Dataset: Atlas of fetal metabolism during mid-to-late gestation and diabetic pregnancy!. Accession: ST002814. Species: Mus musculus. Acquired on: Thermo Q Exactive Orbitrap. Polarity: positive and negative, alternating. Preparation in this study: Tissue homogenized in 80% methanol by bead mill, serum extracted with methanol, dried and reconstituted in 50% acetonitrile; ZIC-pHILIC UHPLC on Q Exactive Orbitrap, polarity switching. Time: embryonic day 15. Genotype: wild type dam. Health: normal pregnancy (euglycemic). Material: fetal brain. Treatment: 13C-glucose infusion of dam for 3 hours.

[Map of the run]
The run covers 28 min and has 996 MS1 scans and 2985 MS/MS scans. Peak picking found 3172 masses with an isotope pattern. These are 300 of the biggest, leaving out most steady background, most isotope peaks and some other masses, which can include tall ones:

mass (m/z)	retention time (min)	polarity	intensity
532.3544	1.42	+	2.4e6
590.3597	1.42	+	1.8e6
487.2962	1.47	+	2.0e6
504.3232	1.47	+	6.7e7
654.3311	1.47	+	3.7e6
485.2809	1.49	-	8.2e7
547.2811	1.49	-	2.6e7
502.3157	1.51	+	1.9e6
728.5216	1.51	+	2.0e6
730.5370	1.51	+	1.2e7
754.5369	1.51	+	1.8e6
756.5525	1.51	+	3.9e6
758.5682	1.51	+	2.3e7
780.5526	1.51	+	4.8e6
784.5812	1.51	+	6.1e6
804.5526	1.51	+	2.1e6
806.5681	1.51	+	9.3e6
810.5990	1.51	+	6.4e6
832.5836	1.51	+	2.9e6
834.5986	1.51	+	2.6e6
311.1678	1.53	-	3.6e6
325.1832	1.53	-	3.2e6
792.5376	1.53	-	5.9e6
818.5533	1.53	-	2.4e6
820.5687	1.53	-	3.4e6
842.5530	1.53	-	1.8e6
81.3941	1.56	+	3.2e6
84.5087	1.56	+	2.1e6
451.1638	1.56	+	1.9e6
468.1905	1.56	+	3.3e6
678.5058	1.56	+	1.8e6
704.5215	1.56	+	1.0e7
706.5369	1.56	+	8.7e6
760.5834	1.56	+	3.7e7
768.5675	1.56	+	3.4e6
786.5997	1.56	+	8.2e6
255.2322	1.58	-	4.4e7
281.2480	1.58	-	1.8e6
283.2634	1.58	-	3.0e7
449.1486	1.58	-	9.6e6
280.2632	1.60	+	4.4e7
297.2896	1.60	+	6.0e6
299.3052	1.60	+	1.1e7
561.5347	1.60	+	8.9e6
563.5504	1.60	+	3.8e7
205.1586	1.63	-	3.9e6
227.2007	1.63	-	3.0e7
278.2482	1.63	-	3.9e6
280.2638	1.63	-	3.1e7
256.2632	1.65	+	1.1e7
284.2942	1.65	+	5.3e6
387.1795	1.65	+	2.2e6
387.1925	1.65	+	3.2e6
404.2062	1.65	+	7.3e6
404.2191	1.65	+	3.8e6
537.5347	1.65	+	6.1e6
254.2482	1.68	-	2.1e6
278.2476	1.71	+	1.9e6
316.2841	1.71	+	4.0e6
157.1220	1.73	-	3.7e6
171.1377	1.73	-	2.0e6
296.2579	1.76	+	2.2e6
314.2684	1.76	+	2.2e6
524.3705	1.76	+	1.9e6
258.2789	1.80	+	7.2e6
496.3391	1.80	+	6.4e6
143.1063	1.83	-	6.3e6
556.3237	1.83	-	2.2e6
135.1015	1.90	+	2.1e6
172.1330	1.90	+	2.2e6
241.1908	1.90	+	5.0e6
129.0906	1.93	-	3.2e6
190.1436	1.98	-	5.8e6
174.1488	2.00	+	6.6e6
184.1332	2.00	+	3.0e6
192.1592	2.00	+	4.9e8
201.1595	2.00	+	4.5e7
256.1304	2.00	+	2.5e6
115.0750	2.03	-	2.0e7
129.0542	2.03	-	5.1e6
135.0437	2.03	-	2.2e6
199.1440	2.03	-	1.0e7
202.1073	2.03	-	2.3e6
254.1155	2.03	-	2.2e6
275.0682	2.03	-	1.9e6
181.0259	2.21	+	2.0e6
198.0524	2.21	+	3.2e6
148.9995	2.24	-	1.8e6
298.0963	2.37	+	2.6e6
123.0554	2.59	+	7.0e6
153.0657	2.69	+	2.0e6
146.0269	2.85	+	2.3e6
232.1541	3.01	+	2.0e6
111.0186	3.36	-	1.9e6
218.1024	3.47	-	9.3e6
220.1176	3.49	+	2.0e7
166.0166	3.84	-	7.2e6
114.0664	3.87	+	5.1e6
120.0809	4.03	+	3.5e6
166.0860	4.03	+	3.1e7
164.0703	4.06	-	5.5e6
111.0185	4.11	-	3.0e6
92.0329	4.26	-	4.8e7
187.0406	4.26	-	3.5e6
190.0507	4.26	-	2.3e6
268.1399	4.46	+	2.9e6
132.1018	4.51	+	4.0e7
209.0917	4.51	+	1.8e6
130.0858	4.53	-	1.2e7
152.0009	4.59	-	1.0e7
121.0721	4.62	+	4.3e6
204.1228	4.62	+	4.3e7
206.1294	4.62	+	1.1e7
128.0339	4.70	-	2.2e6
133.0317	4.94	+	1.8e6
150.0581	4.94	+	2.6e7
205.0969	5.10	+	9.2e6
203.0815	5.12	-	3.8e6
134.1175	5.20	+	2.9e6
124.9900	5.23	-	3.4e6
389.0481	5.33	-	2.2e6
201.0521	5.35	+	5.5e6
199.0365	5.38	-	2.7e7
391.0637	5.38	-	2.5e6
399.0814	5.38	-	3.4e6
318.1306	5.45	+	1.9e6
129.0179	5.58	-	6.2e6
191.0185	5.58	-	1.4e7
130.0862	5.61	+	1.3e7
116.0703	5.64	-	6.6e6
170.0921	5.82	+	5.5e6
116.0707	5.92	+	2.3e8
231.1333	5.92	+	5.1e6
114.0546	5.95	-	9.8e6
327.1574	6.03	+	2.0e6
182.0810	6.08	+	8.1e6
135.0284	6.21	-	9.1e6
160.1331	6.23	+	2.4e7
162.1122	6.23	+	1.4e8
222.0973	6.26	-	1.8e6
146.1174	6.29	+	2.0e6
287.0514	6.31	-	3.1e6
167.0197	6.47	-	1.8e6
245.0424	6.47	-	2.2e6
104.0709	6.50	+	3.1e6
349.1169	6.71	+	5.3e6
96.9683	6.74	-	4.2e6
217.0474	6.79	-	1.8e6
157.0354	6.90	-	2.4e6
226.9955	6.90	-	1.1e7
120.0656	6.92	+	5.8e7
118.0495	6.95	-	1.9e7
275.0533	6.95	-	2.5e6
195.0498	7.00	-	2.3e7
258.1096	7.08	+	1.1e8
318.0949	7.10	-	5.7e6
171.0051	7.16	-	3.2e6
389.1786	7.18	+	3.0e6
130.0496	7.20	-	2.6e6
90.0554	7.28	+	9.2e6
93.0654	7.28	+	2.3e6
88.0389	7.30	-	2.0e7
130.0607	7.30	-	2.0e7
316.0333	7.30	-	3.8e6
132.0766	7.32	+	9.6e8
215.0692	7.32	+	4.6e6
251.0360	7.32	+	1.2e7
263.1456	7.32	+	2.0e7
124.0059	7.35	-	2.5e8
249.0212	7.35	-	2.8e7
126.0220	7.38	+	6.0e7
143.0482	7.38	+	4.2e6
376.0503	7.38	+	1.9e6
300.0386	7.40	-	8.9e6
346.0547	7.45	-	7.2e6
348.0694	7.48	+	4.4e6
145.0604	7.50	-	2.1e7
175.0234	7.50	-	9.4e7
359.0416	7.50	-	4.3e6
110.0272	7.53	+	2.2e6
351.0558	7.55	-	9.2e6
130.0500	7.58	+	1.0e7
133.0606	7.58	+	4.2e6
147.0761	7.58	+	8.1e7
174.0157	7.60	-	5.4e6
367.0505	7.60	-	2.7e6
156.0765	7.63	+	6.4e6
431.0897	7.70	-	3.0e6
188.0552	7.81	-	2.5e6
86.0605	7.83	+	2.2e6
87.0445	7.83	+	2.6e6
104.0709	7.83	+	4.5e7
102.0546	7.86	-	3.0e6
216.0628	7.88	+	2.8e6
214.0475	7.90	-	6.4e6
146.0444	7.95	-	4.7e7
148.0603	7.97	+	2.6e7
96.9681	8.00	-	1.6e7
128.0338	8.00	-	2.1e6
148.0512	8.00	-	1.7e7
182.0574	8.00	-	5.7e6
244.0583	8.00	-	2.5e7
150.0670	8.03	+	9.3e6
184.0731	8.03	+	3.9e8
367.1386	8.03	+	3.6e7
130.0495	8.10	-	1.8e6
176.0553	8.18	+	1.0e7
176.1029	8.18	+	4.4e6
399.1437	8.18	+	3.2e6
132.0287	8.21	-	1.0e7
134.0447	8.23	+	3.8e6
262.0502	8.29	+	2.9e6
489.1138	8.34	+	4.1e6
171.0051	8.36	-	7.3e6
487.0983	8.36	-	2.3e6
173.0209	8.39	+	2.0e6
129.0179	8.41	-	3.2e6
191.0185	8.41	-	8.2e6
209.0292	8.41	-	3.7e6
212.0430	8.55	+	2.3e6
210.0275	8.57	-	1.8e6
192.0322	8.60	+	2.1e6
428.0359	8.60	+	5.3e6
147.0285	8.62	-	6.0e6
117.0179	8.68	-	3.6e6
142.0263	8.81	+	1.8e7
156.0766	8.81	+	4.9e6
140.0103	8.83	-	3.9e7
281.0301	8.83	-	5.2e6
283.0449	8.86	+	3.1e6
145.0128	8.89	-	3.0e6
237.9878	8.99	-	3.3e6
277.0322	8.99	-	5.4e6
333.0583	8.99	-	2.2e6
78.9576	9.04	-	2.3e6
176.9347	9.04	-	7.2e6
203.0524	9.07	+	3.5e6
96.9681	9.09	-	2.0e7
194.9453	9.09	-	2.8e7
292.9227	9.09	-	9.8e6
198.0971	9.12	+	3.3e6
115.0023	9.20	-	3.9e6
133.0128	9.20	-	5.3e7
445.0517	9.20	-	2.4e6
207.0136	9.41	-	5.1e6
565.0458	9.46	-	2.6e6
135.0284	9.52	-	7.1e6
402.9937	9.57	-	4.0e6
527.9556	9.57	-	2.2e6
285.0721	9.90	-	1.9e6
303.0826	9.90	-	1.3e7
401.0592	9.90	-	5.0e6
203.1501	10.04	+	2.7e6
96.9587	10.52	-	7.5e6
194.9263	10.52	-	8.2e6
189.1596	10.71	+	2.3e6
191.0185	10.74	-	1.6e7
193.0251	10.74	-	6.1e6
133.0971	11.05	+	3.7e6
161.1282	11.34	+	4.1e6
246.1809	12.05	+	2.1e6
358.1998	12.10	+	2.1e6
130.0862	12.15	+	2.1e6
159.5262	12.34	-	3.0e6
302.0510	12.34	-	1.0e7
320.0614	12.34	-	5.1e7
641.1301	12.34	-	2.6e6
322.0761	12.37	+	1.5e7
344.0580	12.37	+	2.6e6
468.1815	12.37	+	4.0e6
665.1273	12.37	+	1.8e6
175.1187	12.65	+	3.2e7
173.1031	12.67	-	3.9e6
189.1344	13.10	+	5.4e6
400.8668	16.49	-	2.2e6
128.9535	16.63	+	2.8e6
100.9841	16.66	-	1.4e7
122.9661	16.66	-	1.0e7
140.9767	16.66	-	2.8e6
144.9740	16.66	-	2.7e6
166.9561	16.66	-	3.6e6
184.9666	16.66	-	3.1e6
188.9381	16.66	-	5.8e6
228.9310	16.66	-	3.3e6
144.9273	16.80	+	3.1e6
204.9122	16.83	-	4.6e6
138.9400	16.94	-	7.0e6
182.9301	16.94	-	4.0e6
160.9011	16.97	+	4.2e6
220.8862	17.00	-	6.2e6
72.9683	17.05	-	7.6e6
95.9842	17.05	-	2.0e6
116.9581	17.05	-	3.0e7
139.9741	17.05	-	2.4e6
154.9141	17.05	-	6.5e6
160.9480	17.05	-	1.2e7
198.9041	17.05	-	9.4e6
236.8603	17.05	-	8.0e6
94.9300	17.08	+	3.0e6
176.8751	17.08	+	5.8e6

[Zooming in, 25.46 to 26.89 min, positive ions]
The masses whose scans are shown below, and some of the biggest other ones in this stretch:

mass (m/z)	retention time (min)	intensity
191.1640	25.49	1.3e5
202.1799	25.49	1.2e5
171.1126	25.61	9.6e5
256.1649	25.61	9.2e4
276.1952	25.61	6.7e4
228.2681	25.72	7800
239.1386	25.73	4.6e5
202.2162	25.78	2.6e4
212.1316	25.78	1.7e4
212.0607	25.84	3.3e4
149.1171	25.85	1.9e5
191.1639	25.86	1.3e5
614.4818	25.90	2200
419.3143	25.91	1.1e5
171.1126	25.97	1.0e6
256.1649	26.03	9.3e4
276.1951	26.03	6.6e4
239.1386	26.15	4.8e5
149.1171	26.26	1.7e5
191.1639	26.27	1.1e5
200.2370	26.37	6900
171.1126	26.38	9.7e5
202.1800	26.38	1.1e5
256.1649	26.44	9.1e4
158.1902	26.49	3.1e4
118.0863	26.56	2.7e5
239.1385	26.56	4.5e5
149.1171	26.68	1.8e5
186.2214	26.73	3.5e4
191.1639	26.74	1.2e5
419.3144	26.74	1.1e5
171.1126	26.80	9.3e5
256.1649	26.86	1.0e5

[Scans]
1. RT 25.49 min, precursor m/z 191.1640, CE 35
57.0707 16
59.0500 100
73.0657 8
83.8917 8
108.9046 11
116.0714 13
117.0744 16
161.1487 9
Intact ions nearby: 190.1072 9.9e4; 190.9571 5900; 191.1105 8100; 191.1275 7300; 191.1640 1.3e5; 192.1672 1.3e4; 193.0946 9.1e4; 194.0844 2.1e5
C10H23O3+; most likely C10H22O3 as [M+H]+. No structure assigned. Estimated probability 0.98.
Peak assignments: 73.0657 C4H9O+; 59.0500 C3H7O+; 57.0707 C4H9+
Structure candidates for C10H22O3 [M+H]+, most likely first: 1-(1-butoxypropan-2-yloxy)propan-2-ol, CCCCOCC(C)OCC(C)O (19%); 2-(2-butoxypropoxy)propan-1-ol, CCCCOC(C)COC(C)CO (3%); none of these (78%)

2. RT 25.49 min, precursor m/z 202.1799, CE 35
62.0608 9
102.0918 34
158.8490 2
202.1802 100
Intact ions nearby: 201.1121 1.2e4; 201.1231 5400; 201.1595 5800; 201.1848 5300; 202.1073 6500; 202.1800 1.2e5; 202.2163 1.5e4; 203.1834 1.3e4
The ion is C11H24NO2+. Estimated probability 0.98.
Peak assignments: 202.1802 C11H24NO2+ precursor; 102.0918 C5H12NO+; 62.0608 C2H8NO+
Structure candidates for C11H23NO2 [M+H]+, most likely first: 4-Hydroxy-1-(2-hydroxyethyl)-2,2,6,6-tetramethylpiperidine, CC1(C)CC(O)CC(C)(C)N1CCO (40%); none of these (60%)

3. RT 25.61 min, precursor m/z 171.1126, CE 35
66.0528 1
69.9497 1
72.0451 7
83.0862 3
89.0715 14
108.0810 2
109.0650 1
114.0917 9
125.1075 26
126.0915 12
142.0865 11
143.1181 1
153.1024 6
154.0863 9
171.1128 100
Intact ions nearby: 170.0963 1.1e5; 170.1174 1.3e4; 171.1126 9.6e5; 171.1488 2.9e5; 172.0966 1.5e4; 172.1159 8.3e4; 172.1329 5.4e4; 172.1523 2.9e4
The ion is C8H15N2O2+. Estimated probability 0.99.
Peak assignments: 171.1128 C8H15N2O2+ precursor; 154.0863 C8H12NO2+ (loss of NH3); 153.1024 C8H13N2O+ (loss of H2O); 142.0865 C7H12NO2+ (loss of CH3N); 126.0915 C7H12NO+ (loss of CH3NO); 125.1075 C7H13N2+ (loss of CH2O2); 114.0917 C6H12NO+ (loss of C2H3NO); 108.0810 C7H10N+ (loss of CH5NO2); 89.0715 C3H9N2O+ (loss of C5H6O); 83.0862 C6H11+ (loss of C2H4N2O2); 72.0451 C3H6NO+ (loss of C5H9NO)
Structure candidates for C8H14N2O2 [M+H]+, most likely first: 1,5-diazecane-2,6-dione, O=C1CCCCNC(=O)CCN1 (10%); none of these (90%)

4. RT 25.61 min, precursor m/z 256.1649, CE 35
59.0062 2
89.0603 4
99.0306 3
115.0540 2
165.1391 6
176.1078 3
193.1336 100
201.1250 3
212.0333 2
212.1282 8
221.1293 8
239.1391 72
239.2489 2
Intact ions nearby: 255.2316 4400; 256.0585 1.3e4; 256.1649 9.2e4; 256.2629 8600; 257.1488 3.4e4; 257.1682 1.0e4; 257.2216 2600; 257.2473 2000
C12H22N3O3+; most likely C12H18N2O3 as [M+NH4]+. No structure assigned. Estimated probability 0.94.
Peak assignments: 239.1391 C12H19N2O3+ (loss of NH3); 221.1293 C12H17N2O2+ (loss of H2O + NH3); 212.1282 C11H18NO3+ (loss of CH4N2); 193.1336 C11H17N2O+ (loss of CH5NO2); 165.1391 C10H17N2+ (loss of C2H5NO3)

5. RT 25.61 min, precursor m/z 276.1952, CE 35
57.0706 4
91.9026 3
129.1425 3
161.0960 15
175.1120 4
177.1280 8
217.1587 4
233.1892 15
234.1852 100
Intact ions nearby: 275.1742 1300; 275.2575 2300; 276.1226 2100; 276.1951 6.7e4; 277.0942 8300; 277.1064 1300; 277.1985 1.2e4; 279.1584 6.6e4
The ion is C17H26NO2+. Estimated probability 0.93.
Peak assignments: 234.1852 C15H24NO+ (loss of C2H2O); 233.1892 C16H25O+ (loss of HNCO); 177.1280 C12H17O+ (loss of C5H9NO); 161.0960 C11H13O+; 57.0706 C4H9+
Structure candidates for C17H25NO2 [M+H]+, most likely first: CC(C)(C)c1cc(C2CC(=O)N2)cc(C(C)(C)C)c1O (in silico) (10%); 3-(3,5-ditert-butyl-2-hydroxyphenyl)prop-2-enamide, CC(C)(C)c1cc(C=CC(N)=O)c(O)c(C(C)(C)C)c1 (3%); none of these (87%)

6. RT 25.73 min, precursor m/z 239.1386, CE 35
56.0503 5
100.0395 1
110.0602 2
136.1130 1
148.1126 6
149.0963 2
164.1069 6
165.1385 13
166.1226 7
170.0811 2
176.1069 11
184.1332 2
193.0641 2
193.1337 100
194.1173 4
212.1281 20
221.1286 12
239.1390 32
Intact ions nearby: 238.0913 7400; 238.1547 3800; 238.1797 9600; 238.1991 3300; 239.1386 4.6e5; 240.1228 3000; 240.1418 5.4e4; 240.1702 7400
The ion is C12H19N2O3+. Estimated probability 0.98.
Peak assignments: 239.1390 C12H19N2O3+ precursor; 221.1286 C12H17N2O2+ (loss of H2O); 212.1281 C11H18NO3+ (loss of HCN); 194.1173 C11H16NO2+ (loss of CH3NO); 193.1337 C11H17N2O+ (loss of CH2O2); 176.1069 C11H14NO+ (loss of CH5NO2); 166.1226 C10H16NO+ (loss of C2H3NO2); 165.1385 C10H17N2+ (loss of C2H2O3); 164.1069 C10H14NO+ (loss of C2H5NO2); 148.1126 C10H14N+ (loss of C2H5NO3); 56.0503 C3H6N+
Structure candidates for C12H18N2O3 [M+H]+, most likely first: O=C(O)C1C2CNCC(C2)C2CCCC(=O)N21 (4%); 2-amino-6-(2-formyl-5-methylpyrrol-1-yl)hexanoic acid, Cc1ccc(C=O)n1CCCCC(N)C(=O)O (in silico) (4%); O=C(O)C1CC2(CN1)CC1(CCCC1)NC2=O (3%); none of these (89%)

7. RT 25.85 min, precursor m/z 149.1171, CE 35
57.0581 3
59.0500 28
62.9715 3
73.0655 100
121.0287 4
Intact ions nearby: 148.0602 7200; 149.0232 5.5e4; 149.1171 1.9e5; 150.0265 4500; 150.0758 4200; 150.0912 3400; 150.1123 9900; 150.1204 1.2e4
C7H17O3+; most likely C7H16O3 as [M+H]+. No structure assigned. Estimated probability 0.98.
Peak assignments: 73.0655 C4H9O+ (loss of C3H8O2); 59.0500 C3H7O+ (loss of C4H10O2)
Structure candidates for C7H16O3 [M+H]+, most likely first: 1-(1-methoxypropan-2-yloxy)propan-2-ol, COCC(C)OCC(C)O (21%); 2-(2-methoxypropoxy)propan-1-ol, COC(C)COC(C)CO (3%); none of these (76%)

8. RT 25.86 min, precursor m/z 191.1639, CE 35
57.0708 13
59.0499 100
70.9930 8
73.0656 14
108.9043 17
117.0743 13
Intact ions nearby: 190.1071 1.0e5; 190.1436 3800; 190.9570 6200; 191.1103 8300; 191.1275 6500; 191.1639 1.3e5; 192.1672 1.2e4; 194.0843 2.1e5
C10H23O3+; most likely C10H22O3 as [M+H]+. No structure assigned. Estimated probability 0.98. Class: Organooxygen compounds.
Peak assignments: 73.0656 C4H9O+; 59.0499 C3H7O+; 57.0708 C4H9+
Structure candidates for C10H22O3 [M+H]+, most likely first: 1-(1-butoxypropan-2-yloxy)propan-2-ol, CCCCOCC(C)OCC(C)O (19%); 2-(2-butoxypropoxy)propan-1-ol, CCCCOC(C)COC(C)CO (3%); none of these (78%)

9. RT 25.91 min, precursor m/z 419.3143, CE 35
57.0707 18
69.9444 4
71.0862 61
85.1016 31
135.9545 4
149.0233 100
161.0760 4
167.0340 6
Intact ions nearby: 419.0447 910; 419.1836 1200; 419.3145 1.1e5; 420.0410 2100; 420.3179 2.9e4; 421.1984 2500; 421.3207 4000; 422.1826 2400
Formula only (level 4): ion C26H43O4+; adduct uncertain.
Peak assignments: 167.0340 C8H7O4+; 149.0233 C8H5O3+; 85.1016 C6H13+; 71.0862 C5H11+; 57.0707 C4H9+

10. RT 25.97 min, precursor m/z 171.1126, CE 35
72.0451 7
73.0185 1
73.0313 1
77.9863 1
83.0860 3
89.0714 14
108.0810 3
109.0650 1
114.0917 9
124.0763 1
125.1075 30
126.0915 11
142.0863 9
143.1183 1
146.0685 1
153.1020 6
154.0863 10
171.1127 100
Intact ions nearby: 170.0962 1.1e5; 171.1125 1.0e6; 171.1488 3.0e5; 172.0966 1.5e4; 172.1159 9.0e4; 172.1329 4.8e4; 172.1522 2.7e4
The ion is C8H15N2O2+. Estimated probability 0.99.
Peak assignments: 171.1127 C8H15N2O2+ precursor; 154.0863 C8H12NO2+ (loss of NH3); 153.1020 C8H13N2O+ (loss of H2O); 142.0863 C7H12NO2+ (loss of CH3N); 126.0915 C7H12NO+ (loss of CH3NO); 125.1075 C7H13N2+ (loss of CH2O2); 114.0917 C6H12NO+ (loss of C2H3NO); 108.0810 C7H10N+ (loss of CH5NO2); 89.0714 C3H9N2O+ (loss of C5H6O); 83.0860 C6H11+ (loss of C2H4N2O2); 72.0451 C3H6NO+ (loss of C5H9NO)
Structure candidates for C8H14N2O2 [M+H]+, most likely first: 1,5-diazecane-2,6-dione, O=C1CCCCNC(=O)CCN1 (10%); none of these (90%)

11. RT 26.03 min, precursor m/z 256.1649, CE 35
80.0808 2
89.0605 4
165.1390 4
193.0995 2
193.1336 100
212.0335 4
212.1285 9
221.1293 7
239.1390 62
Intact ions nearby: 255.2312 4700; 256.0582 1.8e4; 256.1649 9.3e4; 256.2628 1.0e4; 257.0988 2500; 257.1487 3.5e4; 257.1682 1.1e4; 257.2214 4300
C12H22N3O3+; most likely C12H18N2O3 as [M+NH4]+. No structure assigned. Estimated probability 0.94.
Peak assignments: 239.1390 C12H19N2O3+ (loss of NH3); 221.1293 C12H17N2O2+ (loss of H2O + NH3); 212.1285 C11H18NO3+ (loss of CH4N2); 193.1336 C11H17N2O+ (loss of CH5NO2); 165.1390 C10H17N2+ (loss of C2H5NO3)

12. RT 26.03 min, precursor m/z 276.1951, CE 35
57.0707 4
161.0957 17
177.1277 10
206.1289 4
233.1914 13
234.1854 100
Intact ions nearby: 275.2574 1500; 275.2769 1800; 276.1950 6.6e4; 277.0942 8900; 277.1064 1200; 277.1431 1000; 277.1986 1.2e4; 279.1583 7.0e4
The ion is C17H26NO2+. Estimated probability 0.99.
Peak assignments: 234.1854 C15H24NO+ (loss of C2H2O); 233.1914 C16H25O+ (loss of HNCO); 177.1277 C12H17O+ (loss of C5H9NO); 161.0957 C11H13O+

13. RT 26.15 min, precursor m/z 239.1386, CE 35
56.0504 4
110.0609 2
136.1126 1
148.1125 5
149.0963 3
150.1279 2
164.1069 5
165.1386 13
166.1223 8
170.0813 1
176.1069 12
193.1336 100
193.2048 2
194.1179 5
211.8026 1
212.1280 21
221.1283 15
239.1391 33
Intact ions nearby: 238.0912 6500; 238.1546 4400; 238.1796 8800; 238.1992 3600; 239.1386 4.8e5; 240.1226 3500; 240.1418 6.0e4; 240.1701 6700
The ion is C12H19N2O3+. Estimated probability 0.98.
Peak assignments: 239.1391 C12H19N2O3+ precursor; 221.1283 C12H17N2O2+ (loss of H2O); 212.1280 C11H18NO3+ (loss of HCN); 194.1179 C11H16NO2+ (loss of CH3NO); 193.1336 C11H17N2O+ (loss of CH2O2); 176.1069 C11H14NO+ (loss of CH5NO2); 166.1223 C10H16NO+ (loss of C2H3NO2); 165.1386 C10H17N2+ (loss of C2H2O3); 164.1069 C10H14NO+ (loss of C2H5NO2); 148.1125 C10H14N+ (loss of C2H5NO3); 56.0504 C3H6N+
Structure candidates for C12H18N2O3 [M+H]+, most likely first: O=C(O)C1C2CNCC(C2)C2CCCC(=O)N21 (4%); 2-amino-6-(2-formyl-5-methylpyrrol-1-yl)hexanoic acid, Cc1ccc(C=O)n1CCCCC(N)C(=O)O (in silico) (4%); O=C(O)C1CC2(CN1)CC1(CCCC1)NC2=O (3%); none of these (89%)

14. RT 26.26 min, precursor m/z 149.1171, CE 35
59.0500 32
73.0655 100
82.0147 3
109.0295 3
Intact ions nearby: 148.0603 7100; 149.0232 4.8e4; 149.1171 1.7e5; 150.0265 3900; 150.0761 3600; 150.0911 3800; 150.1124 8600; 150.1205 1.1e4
The ion is C7H17O3+. Estimated probability 0.98.
Peak assignments: 73.0655 C4H9O+ (loss of C3H8O2); 59.0500 C3H7O+ (loss of C4H10O2)

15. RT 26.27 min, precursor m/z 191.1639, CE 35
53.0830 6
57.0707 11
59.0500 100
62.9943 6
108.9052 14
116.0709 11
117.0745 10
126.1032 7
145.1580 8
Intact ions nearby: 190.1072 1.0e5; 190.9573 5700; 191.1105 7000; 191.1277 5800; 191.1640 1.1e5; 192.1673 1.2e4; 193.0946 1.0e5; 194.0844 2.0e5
C10H23O3+; most likely C10H22O3 as [M+H]+. No structure assigned. Estimated probability 0.97.
Peak assignments: 145.1580 C9H21O+ (loss of CH2O2); 59.0500 C3H7O+; 57.0707 C4H9+
Structure candidates for C10H22O3 [M+H]+, most likely first: 1-(1-butoxypropan-2-yloxy)propan-2-ol, CCCCOCC(C)OCC(C)O (19%); 2-(2-butoxypropoxy)propan-1-ol, CCCCOC(C)COC(C)CO (3%); none of these (78%)

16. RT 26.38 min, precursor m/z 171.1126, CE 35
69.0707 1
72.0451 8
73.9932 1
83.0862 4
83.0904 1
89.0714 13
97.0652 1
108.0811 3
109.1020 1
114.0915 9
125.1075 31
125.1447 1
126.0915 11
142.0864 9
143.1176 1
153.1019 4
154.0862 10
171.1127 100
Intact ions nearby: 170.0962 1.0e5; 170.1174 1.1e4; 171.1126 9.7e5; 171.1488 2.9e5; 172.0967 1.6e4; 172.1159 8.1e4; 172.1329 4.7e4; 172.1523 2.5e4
The ion is C8H15N2O2+. Estimated probability 0.99.
Peak assignments: 171.1127 C8H15N2O2+ precursor; 154.0862 C8H12NO2+ (loss of NH3); 153.1019 C8H13N2O+ (loss of H2O); 142.0864 C7H12NO2+ (loss of CH3N); 126.0915 C7H12NO+ (loss of CH3NO); 125.1075 C7H13N2+ (loss of CH2O2); 114.0915 C6H12NO+ (loss of C2H3NO); 108.0811 C7H10N+ (loss of CH5NO2); 89.0714 C3H9N2O+ (loss of C5H6O); 83.0862 C6H11+ (loss of C2H4N2O2); 72.0451 C3H6NO+ (loss of C5H9NO)
Structure candidates for C8H14N2O2 [M+H]+, most likely first: 1,5-diazecane-2,6-dione, O=C1CCCCNC(=O)CCN1 (10%); none of these (90%)

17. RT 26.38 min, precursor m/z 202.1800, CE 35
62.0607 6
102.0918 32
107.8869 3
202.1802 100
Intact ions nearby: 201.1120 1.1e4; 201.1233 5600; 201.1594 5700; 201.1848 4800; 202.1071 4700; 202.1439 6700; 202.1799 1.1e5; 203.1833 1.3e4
The ion is C11H24NO2+. Estimated probability 0.98.
Peak assignments: 202.1802 C11H24NO2+ precursor; 102.0918 C5H12NO+; 62.0607 C2H8NO+
Structure candidates for C11H23NO2 [M+H]+, most likely first: 4-Hydroxy-1-(2-hydroxyethyl)-2,2,6,6-tetramethylpiperidine, CC1(C)CC(O)CC(C)(C)N1CCO (24%); none of these (76%)

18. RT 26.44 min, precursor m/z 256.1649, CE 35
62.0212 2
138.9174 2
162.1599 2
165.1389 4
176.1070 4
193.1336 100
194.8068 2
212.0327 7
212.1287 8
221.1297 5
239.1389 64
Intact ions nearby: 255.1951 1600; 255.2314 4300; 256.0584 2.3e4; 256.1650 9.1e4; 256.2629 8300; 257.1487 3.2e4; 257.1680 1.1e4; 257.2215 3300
C12H22N3O3+; most likely C12H18N2O3 as [M+NH4]+. No structure assigned. Estimated probability 0.94.
Peak assignments: 239.1389 C12H19N2O3+ (loss of NH3); 221.1297 C12H17N2O2+ (loss of H2O + NH3); 212.1287 C11H18NO3+ (loss of CH4N2); 193.1336 C11H17N2O+ (loss of CH5NO2); 165.1389 C10H17N2+ (loss of C2H5NO3)

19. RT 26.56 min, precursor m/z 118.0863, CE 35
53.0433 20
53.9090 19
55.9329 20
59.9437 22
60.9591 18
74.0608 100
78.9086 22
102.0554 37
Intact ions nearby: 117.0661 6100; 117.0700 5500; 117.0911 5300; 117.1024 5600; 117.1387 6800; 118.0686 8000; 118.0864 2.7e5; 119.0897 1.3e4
The ion is C5H12NO2+. Estimated probability 0.99.
Peak assignments: 102.0554 C4H8NO2+ (loss of CH4); 74.0608 C3H8NO+ (loss of C2H4O)

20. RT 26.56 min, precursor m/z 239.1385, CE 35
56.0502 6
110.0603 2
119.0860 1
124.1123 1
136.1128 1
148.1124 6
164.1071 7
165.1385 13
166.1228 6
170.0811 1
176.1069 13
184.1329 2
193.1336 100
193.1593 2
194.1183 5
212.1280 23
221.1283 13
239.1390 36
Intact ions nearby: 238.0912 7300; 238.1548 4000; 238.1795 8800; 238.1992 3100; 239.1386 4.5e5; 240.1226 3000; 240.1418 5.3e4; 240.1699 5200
The ion is C12H19N2O3+. Estimated probability 0.98. Class: Carboxylic acids and derivatives.
Peak assignments: 239.1390 C12H19N2O3+ precursor; 221.1283 C12H17N2O2+ (loss of H2O); 212.1280 C11H18NO3+ (loss of HCN); 194.1183 C11H16NO2+ (loss of CH3NO); 193.1336 C11H17N2O+ (loss of CH2O2); 176.1069 C11H14NO+ (loss of CH5NO2); 166.1228 C10H16NO+ (loss of C2H3NO2); 165.1385 C10H17N2+ (loss of C2H2O3); 164.1071 C10H14NO+ (loss of C2H5NO2); 148.1124 C10H14N+ (loss of C2H5NO3); 56.0502 C3H6N+
Structure candidates for C12H18N2O3 [M+H]+, most likely first: O=C(O)C1C2CNCC(C2)C2CCCC(=O)N21 (4%); 2-amino-6-(2-formyl-5-methylpyrrol-1-yl)hexanoic acid, Cc1ccc(C=O)n1CCCCC(N)C(=O)O (in silico) (4%); O=C(O)C1CC2(CN1)CC1(CCCC1)NC2=O (3%); none of these (89%)

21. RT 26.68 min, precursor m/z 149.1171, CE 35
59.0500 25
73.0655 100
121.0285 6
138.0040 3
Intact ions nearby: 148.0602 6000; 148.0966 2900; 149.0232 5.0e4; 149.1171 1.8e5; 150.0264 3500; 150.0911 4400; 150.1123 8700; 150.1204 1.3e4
C7H17O3+; most likely C7H16O3 as [M+H]+. No structure assigned. Estimated probability 0.98.
Peak assignments: 73.0655 C4H9O+ (loss of C3H8O2); 59.0500 C3H7O+ (loss of C4H10O2)
Structure candidates for C7H16O3 [M+H]+, most likely first: 1-(1-methoxypropan-2-yloxy)propan-2-ol, COCC(C)OCC(C)O (21%); 2-(2-methoxypropoxy)propan-1-ol, COC(C)COC(C)CO (3%); none of these (76%)

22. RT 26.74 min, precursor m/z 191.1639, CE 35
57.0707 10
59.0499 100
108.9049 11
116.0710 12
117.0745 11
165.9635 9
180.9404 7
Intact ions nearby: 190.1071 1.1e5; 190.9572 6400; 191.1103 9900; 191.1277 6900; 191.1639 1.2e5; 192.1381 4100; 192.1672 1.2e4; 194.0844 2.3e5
C10H23O3+; most likely C10H22O3 as [M+H]+. No structure assigned. Estimated probability 0.98.
Peak assignments: 59.0499 C3H7O+; 57.0707 C4H9+
Structure candidates for C10H22O3 [M+H]+, most likely first: 1-(1-butoxypropan-2-yloxy)propan-2-ol, CCCCOCC(C)OCC(C)O (19%); 2-(2-butoxypropoxy)propan-1-ol, CCCCOC(C)COC(C)CO (3%); none of these (78%)

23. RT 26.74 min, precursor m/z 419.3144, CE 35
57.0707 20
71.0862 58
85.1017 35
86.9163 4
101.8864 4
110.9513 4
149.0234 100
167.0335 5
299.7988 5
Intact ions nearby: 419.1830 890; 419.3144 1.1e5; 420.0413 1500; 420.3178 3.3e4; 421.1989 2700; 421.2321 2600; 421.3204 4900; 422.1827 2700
Level 4: C26H43O4+.
Peak assignments: 167.0335 C8H7O4+; 149.0234 C8H5O3+; 85.1017 C6H13+; 71.0862 C5H11+; 57.0707 C4H9+

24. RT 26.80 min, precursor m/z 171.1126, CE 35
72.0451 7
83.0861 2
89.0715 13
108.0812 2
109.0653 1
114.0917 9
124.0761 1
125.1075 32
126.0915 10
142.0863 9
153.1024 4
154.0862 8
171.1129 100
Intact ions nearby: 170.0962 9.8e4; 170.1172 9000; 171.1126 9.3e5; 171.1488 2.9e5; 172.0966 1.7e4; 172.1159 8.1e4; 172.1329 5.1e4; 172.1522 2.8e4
The ion is C8H15N2O2+. Estimated probability 0.99.
Peak assignments: 171.1129 C8H15N2O2+ precursor; 154.0862 C8H12NO2+ (loss of NH3); 153.1024 C8H13N2O+ (loss of H2O); 142.0863 C7H12NO2+ (loss of CH3N); 126.0915 C7H12NO+ (loss of CH3NO); 125.1075 C7H13N2+ (loss of CH2O2); 114.0917 C6H12NO+ (loss of C2H3NO); 108.0812 C7H10N+ (loss of CH5NO2); 89.0715 C3H9N2O+ (loss of C5H6O); 83.0861 C6H11+ (loss of C2H4N2O2); 72.0451 C3H6NO+ (loss of C5H9NO)
Structure candidates for C8H14N2O2 [M+H]+, most likely first: 1,5-diazecane-2,6-dione, O=C1CCCCNC(=O)CCN1 (10%); none of these (90%)

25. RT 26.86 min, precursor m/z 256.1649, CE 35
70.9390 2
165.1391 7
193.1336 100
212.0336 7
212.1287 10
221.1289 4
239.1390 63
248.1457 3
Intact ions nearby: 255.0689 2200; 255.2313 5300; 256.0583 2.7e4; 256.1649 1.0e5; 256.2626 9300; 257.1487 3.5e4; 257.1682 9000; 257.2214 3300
C12H22N3O3+; most likely C12H18N2O3 as [M+NH4]+. No structure assigned. Estimated probability 0.94.
Peak assignments: 239.1390 C12H19N2O3+ (loss of NH3); 212.1287 C11H18NO3+ (loss of CH4N2); 193.1336 C11H17N2O+ (loss of CH5NO2); 165.1391 C10H17N2+ (loss of C2H5NO3)

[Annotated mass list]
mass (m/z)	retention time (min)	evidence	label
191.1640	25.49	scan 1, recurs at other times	probably C10H22O3 [M+H]+ (perhaps background, or a peak's tail)
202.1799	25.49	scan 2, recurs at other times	C11H24NO2+ (perhaps background, or a peak's tail)
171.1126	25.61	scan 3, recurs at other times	C8H15N2O2+ (perhaps background, or a peak's tail)
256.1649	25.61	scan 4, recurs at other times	probably C12H18N2O3 [M+NH4]+ (perhaps background, or a peak's tail)
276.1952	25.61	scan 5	C17H26NO2+
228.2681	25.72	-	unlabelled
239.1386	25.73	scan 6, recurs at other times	C12H19N2O3+ (perhaps background, or a peak's tail)
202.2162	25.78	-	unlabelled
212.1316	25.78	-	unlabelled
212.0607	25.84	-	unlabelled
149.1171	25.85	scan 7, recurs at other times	probably C7H16O3 [M+H]+ (perhaps background, or a peak's tail)
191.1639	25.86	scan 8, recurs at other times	probably C10H22O3 [M+H]+ (perhaps background, or a peak's tail)
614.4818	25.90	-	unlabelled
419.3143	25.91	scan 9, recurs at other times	C26H43O4+ (perhaps background, or a peak's tail)
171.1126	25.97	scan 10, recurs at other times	C8H15N2O2+ (perhaps background, or a peak's tail)
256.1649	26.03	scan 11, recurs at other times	probably C12H18N2O3 [M+NH4]+ (perhaps background, or a peak's tail)
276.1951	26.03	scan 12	C17H26NO2+
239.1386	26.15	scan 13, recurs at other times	C12H19N2O3+ (perhaps background, or a peak's tail)
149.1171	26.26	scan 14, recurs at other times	C7H17O3+ (perhaps background, or a peak's tail)
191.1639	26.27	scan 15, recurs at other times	probably C10H22O3 [M+H]+ (perhaps background, or a peak's tail)
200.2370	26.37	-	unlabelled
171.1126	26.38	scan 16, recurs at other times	C8H15N2O2+ (perhaps background, or a peak's tail)
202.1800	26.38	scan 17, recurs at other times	C11H24NO2+ (perhaps background, or a peak's tail)
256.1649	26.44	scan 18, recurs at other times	probably C12H18N2O3 [M+NH4]+ (perhaps background, or a peak's tail)
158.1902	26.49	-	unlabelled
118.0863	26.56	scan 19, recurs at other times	C5H12NO2+ (perhaps background, or a peak's tail)
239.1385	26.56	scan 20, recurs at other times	C12H19N2O3+ (perhaps background, or a peak's tail)
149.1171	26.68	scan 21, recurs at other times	probably C7H16O3 [M+H]+ (perhaps background, or a peak's tail)
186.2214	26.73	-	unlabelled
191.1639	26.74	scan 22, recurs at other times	probably C10H22O3 [M+H]+ (perhaps background, or a peak's tail)
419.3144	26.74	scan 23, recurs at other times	C26H43O4+ (perhaps background, or a peak's tail)
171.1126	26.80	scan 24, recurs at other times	C8H15N2O2+ (perhaps background, or a peak's tail)
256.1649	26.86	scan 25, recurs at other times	probably C12H18N2O3 [M+NH4]+ (perhaps background, or a peak's tail)